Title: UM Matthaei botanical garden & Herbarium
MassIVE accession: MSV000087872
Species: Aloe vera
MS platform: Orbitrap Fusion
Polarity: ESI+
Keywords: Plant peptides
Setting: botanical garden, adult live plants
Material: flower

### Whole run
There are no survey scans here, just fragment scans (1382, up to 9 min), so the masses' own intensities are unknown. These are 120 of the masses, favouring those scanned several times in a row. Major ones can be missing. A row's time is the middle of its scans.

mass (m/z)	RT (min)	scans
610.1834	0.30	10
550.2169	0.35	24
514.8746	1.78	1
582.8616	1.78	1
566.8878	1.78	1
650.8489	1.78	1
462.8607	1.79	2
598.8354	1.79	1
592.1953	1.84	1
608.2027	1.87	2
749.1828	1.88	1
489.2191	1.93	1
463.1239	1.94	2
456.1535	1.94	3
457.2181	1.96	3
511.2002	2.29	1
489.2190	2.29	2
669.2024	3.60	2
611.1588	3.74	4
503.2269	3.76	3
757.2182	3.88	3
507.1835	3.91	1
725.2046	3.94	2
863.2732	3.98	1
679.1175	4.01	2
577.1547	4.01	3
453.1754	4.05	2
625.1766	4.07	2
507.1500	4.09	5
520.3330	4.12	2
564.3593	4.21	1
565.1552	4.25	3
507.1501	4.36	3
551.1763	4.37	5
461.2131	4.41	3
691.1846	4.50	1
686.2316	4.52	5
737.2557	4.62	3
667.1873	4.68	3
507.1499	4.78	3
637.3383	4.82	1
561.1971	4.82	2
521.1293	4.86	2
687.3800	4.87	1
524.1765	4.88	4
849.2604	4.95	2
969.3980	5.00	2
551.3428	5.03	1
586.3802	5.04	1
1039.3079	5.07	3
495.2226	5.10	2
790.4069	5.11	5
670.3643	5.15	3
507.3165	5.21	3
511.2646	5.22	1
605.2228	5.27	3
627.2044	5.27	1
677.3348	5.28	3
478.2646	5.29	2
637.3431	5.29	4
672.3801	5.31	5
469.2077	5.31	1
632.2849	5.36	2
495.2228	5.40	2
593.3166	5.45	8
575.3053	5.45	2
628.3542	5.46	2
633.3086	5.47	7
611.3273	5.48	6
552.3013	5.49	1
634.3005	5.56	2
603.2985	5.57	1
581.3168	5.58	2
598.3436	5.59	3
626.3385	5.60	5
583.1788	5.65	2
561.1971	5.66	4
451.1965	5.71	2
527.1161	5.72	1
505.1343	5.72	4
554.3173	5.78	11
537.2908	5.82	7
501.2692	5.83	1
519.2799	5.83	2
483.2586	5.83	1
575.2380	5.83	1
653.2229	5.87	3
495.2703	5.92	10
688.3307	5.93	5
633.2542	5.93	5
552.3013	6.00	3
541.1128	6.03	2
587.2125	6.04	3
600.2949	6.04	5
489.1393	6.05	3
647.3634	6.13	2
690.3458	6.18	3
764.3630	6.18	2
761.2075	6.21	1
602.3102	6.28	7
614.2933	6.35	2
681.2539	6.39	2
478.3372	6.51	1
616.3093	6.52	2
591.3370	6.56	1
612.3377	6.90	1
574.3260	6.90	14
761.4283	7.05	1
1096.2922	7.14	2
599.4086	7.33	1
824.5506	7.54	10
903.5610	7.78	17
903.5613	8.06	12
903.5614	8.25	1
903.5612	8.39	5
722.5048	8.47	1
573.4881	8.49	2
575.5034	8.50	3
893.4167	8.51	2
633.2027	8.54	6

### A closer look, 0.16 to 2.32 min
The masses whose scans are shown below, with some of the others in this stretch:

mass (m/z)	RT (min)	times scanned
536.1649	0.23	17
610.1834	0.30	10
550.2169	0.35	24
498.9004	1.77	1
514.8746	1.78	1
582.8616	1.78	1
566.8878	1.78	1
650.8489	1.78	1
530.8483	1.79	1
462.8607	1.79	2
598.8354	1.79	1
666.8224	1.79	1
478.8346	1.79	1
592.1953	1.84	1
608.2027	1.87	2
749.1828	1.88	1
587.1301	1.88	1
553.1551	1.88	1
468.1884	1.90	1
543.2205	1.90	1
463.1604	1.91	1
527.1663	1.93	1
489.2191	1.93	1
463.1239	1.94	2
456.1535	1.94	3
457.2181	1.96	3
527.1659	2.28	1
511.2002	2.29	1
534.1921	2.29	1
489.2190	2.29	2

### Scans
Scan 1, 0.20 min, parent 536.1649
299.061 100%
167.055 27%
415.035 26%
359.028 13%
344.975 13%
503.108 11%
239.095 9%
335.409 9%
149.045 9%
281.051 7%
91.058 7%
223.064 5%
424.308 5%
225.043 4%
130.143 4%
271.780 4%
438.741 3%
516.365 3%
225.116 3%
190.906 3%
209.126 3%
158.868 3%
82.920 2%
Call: Reads as siloxane background ion. Confidence 0.95.

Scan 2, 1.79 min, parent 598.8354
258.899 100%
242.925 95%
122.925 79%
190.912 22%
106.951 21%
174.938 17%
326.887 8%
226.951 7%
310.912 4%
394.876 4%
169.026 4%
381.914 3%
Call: Reads as inorganic or metal-containing ion. Confidence 0.80.

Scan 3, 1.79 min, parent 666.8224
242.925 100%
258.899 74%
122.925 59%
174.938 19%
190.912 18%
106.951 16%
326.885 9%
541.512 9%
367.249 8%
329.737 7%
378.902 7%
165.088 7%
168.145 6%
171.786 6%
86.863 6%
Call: Reads as inorganic or metal-containing ion. Confidence 0.80.

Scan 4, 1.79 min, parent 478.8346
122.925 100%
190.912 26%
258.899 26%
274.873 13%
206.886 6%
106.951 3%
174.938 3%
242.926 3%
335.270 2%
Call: Reads as inorganic or metal-containing ion. Confidence 0.80.

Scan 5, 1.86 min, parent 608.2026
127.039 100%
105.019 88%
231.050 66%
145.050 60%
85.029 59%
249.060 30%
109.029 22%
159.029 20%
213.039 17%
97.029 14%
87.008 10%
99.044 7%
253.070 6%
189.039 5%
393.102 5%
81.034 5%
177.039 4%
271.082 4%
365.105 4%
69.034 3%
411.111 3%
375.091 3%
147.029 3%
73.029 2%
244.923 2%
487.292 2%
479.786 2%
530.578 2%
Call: Low-mass fragments fit 127.039 C6H7O3+, 109.029 C6H5O2+, 105.019 C3H5O4+, 99.044 C5H7O2+, 97.029 C5H5O2+, 87.008 C3H3O3+, 85.029 C4H5O2+.

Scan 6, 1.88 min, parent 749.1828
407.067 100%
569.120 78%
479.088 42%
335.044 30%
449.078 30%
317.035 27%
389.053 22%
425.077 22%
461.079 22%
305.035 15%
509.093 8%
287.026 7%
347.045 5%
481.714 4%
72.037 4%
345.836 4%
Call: Precursor loses C6H12O6 to 569.120, C12H20O10 to 425.077.

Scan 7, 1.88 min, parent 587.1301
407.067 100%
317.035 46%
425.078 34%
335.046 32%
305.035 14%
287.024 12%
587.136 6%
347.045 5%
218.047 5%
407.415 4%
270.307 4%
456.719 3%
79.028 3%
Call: Precursor loses C6H10O5 to 425.078, C6H12O6 to 407.067. Ranked ion formulas (unconfirmed): C30H23N2O11+, score 0.11.

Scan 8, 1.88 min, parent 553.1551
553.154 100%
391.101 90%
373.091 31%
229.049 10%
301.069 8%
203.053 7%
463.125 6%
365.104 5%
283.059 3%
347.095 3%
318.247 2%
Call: Best ion formula, uncertain: C25H29O14+. Confidence 0.65.
Peaks:
  553.154: C25H29O14+ precursor
  463.125: C22H23O11+
  391.101: C19H19O9+
  373.091: C19H17O8+
  229.049: C13H9O4+

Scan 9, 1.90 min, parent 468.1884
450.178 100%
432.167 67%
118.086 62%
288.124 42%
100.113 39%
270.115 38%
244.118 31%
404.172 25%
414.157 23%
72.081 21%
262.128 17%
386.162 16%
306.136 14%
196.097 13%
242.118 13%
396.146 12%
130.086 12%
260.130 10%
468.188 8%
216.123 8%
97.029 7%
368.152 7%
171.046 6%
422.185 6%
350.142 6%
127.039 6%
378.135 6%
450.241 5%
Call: C22H30NO10+; most likely C22H29NO10 as [M+H]+. No structure assigned. A better scan would help confirm this. Confidence 0.72.
Peaks:
  468.188: C22H30NO10+ precursor
  450.178: C22H28NO9+
  432.167: C22H26NO8+
  414.157: C22H24NO7+
  404.172: C21H26NO7+
  396.146: C22H22NO6+
  386.162: C21H24NO6+
  378.135: C22H20NO5+
  288.124: C16H18NO4+
  262.128: C11H20NO6+
  244.118: C11H18NO5+
  242.118: C15H16NO2+
  216.123: C10H18NO4+
  196.097: C10H14NO3+
  130.086: C6H12NO2+
  127.039: C6H7O3+
  118.086: C5H12NO2+
  100.113: C6H14N+
  97.029: C5H5O2+
  72.081: C4H10N+

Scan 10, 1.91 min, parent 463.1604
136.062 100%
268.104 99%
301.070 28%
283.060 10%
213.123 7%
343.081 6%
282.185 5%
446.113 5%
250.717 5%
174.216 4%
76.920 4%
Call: Best ion formula, uncertain: C23H27O10+. This ion alone may not settle the call. Much of the strong signal is not assigned to this ion.

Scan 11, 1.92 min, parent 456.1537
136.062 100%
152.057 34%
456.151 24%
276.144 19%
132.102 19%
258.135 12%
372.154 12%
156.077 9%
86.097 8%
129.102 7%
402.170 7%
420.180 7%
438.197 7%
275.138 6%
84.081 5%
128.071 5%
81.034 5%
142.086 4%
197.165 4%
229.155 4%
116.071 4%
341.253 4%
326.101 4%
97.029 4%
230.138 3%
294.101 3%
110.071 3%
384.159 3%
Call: Low-mass fragments fit 156.077 C6H10N3O2+, 132.102 C6H14NO2+, 129.102 C6H13N2O+, 86.097 C5H12N+, 84.081 C5H10N+.

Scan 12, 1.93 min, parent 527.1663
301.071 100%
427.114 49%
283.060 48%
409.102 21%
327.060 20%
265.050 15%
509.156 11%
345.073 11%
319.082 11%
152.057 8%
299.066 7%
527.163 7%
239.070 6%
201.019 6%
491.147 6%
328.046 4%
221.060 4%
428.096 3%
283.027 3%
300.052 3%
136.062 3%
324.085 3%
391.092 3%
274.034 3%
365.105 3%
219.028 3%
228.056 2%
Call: Precursor loses H2O to 509.156. Ranked ion formulas (unconfirmed): C26H27N2O10+, score 0.53. Assuming C26H27N2O10+: fragments: 509.156 C26H25N2O9+, 491.147 C26H23N2O8+, 427.114 C21H19N2O8+, 409.102 C21H17N2O7+, 345.073 C16H13N2O7+, 328.046 C16H10NO7+, 327.060 C16H11N2O6+, 319.082 C16H15O7+, 301.071 C16H13O6+, 299.066 C15H11N2O5+, 283.060 C16H11O5+, 265.050 C16H9O4+, 239.070 C15H11O3+, 221.060 C15H9O2+.

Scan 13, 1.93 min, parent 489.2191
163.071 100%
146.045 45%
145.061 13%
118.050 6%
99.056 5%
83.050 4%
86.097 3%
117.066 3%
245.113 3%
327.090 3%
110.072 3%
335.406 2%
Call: Low-mass fragments fit 145.061 C5H9N2O3+, 118.050 C4H8NO3+, 99.056 C4H7N2O+. Ranked ion formulas (unconfirmed): C20H33N4O10+, score 0.10.

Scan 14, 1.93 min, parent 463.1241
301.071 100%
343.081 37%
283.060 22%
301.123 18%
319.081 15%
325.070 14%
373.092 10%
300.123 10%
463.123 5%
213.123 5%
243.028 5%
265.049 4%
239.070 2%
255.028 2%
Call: Ion formula C22H23O11+; adduct and structure open. Confidence 0.98.
Peaks:
  463.123: C22H23O11+ precursor
  373.092: C19H17O8+
  343.081: C18H15O7+
  325.070: C18H13O6+
  319.081: C16H15O7+
  301.071: C16H13O6+
  283.060: C16H11O5+
  265.049: C16H9O4+
  243.028: C13H7O5+

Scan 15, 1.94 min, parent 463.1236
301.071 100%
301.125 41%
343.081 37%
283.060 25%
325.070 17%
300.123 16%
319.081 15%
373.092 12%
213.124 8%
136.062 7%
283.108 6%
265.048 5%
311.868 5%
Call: Ion formula C22H23O11+; adduct and structure open. Confidence 0.98.
Peaks:
  373.092: C19H17O8+
  343.081: C18H15O7+
  325.070: C18H13O6+
  319.081: C16H15O7+
  301.071: C16H13O6+
  283.060: C16H11O5+

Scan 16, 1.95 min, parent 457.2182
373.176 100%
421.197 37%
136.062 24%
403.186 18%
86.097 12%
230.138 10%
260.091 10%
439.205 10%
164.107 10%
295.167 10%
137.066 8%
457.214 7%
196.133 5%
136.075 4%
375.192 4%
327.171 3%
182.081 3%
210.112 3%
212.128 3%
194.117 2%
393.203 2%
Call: C21H33N2O9+; most likely C21H32N2O9 as [M+H]+. No structure assigned. Confidence 0.84.
Peaks:
  457.214: C21H33N2O9+ precursor
  421.197: C21H29N2O7+
  403.186: C21H27N2O6+
  373.176: C20H25N2O5+
  295.167: C15H23N2O4+
  230.138: C11H20NO4+
  196.133: C11H18NO2+
  164.107: C10H14NO+
  86.097: C5H12N+

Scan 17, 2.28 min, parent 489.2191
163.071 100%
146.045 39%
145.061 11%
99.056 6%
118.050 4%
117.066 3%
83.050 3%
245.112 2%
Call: Low-mass fragments fit 145.061 C5H9N2O3+, 99.056 C4H7N2O+. Ranked ion formulas (unconfirmed): C20H33N4O10+, score 0.25.

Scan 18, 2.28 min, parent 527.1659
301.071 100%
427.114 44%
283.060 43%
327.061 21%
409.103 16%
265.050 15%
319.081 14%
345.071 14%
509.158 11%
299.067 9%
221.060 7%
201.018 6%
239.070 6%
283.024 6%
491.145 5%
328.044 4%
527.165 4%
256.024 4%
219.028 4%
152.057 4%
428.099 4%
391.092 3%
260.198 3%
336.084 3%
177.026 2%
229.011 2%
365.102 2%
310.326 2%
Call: Ranked ion formulas (unconfirmed): C26H27N2O10+, score 0.45.

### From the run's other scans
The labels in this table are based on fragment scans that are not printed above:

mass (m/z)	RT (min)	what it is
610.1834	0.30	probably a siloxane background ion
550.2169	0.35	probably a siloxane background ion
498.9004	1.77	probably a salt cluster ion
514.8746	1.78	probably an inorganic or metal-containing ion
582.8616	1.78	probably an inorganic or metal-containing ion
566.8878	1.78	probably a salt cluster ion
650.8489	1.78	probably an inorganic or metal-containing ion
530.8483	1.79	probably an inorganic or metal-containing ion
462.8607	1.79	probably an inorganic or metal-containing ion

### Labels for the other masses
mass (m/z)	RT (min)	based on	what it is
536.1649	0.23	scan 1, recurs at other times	probably a siloxane background ion (perhaps background, or a peak's tail)
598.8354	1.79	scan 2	probably an inorganic or metal-containing ion
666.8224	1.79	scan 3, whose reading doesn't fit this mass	unlabelled
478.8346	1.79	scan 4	probably an inorganic or metal-containing ion
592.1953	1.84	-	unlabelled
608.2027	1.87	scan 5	unlabelled
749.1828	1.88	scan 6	unlabelled
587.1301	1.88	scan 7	unlabelled
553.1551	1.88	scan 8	tentatively C25H29O14+
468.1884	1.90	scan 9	probably C22H29NO10 [M+H]+
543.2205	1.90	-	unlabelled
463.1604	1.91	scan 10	tentatively C23H27O10+ (the spectrum may be mixed)
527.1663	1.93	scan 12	unlabelled
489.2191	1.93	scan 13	unlabelled
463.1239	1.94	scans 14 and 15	C22H23O11+
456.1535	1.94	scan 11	unlabelled
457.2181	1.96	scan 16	probably C21H32N2O9 [M+H]+
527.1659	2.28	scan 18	unlabelled
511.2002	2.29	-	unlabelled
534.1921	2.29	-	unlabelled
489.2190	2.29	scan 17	unlabelled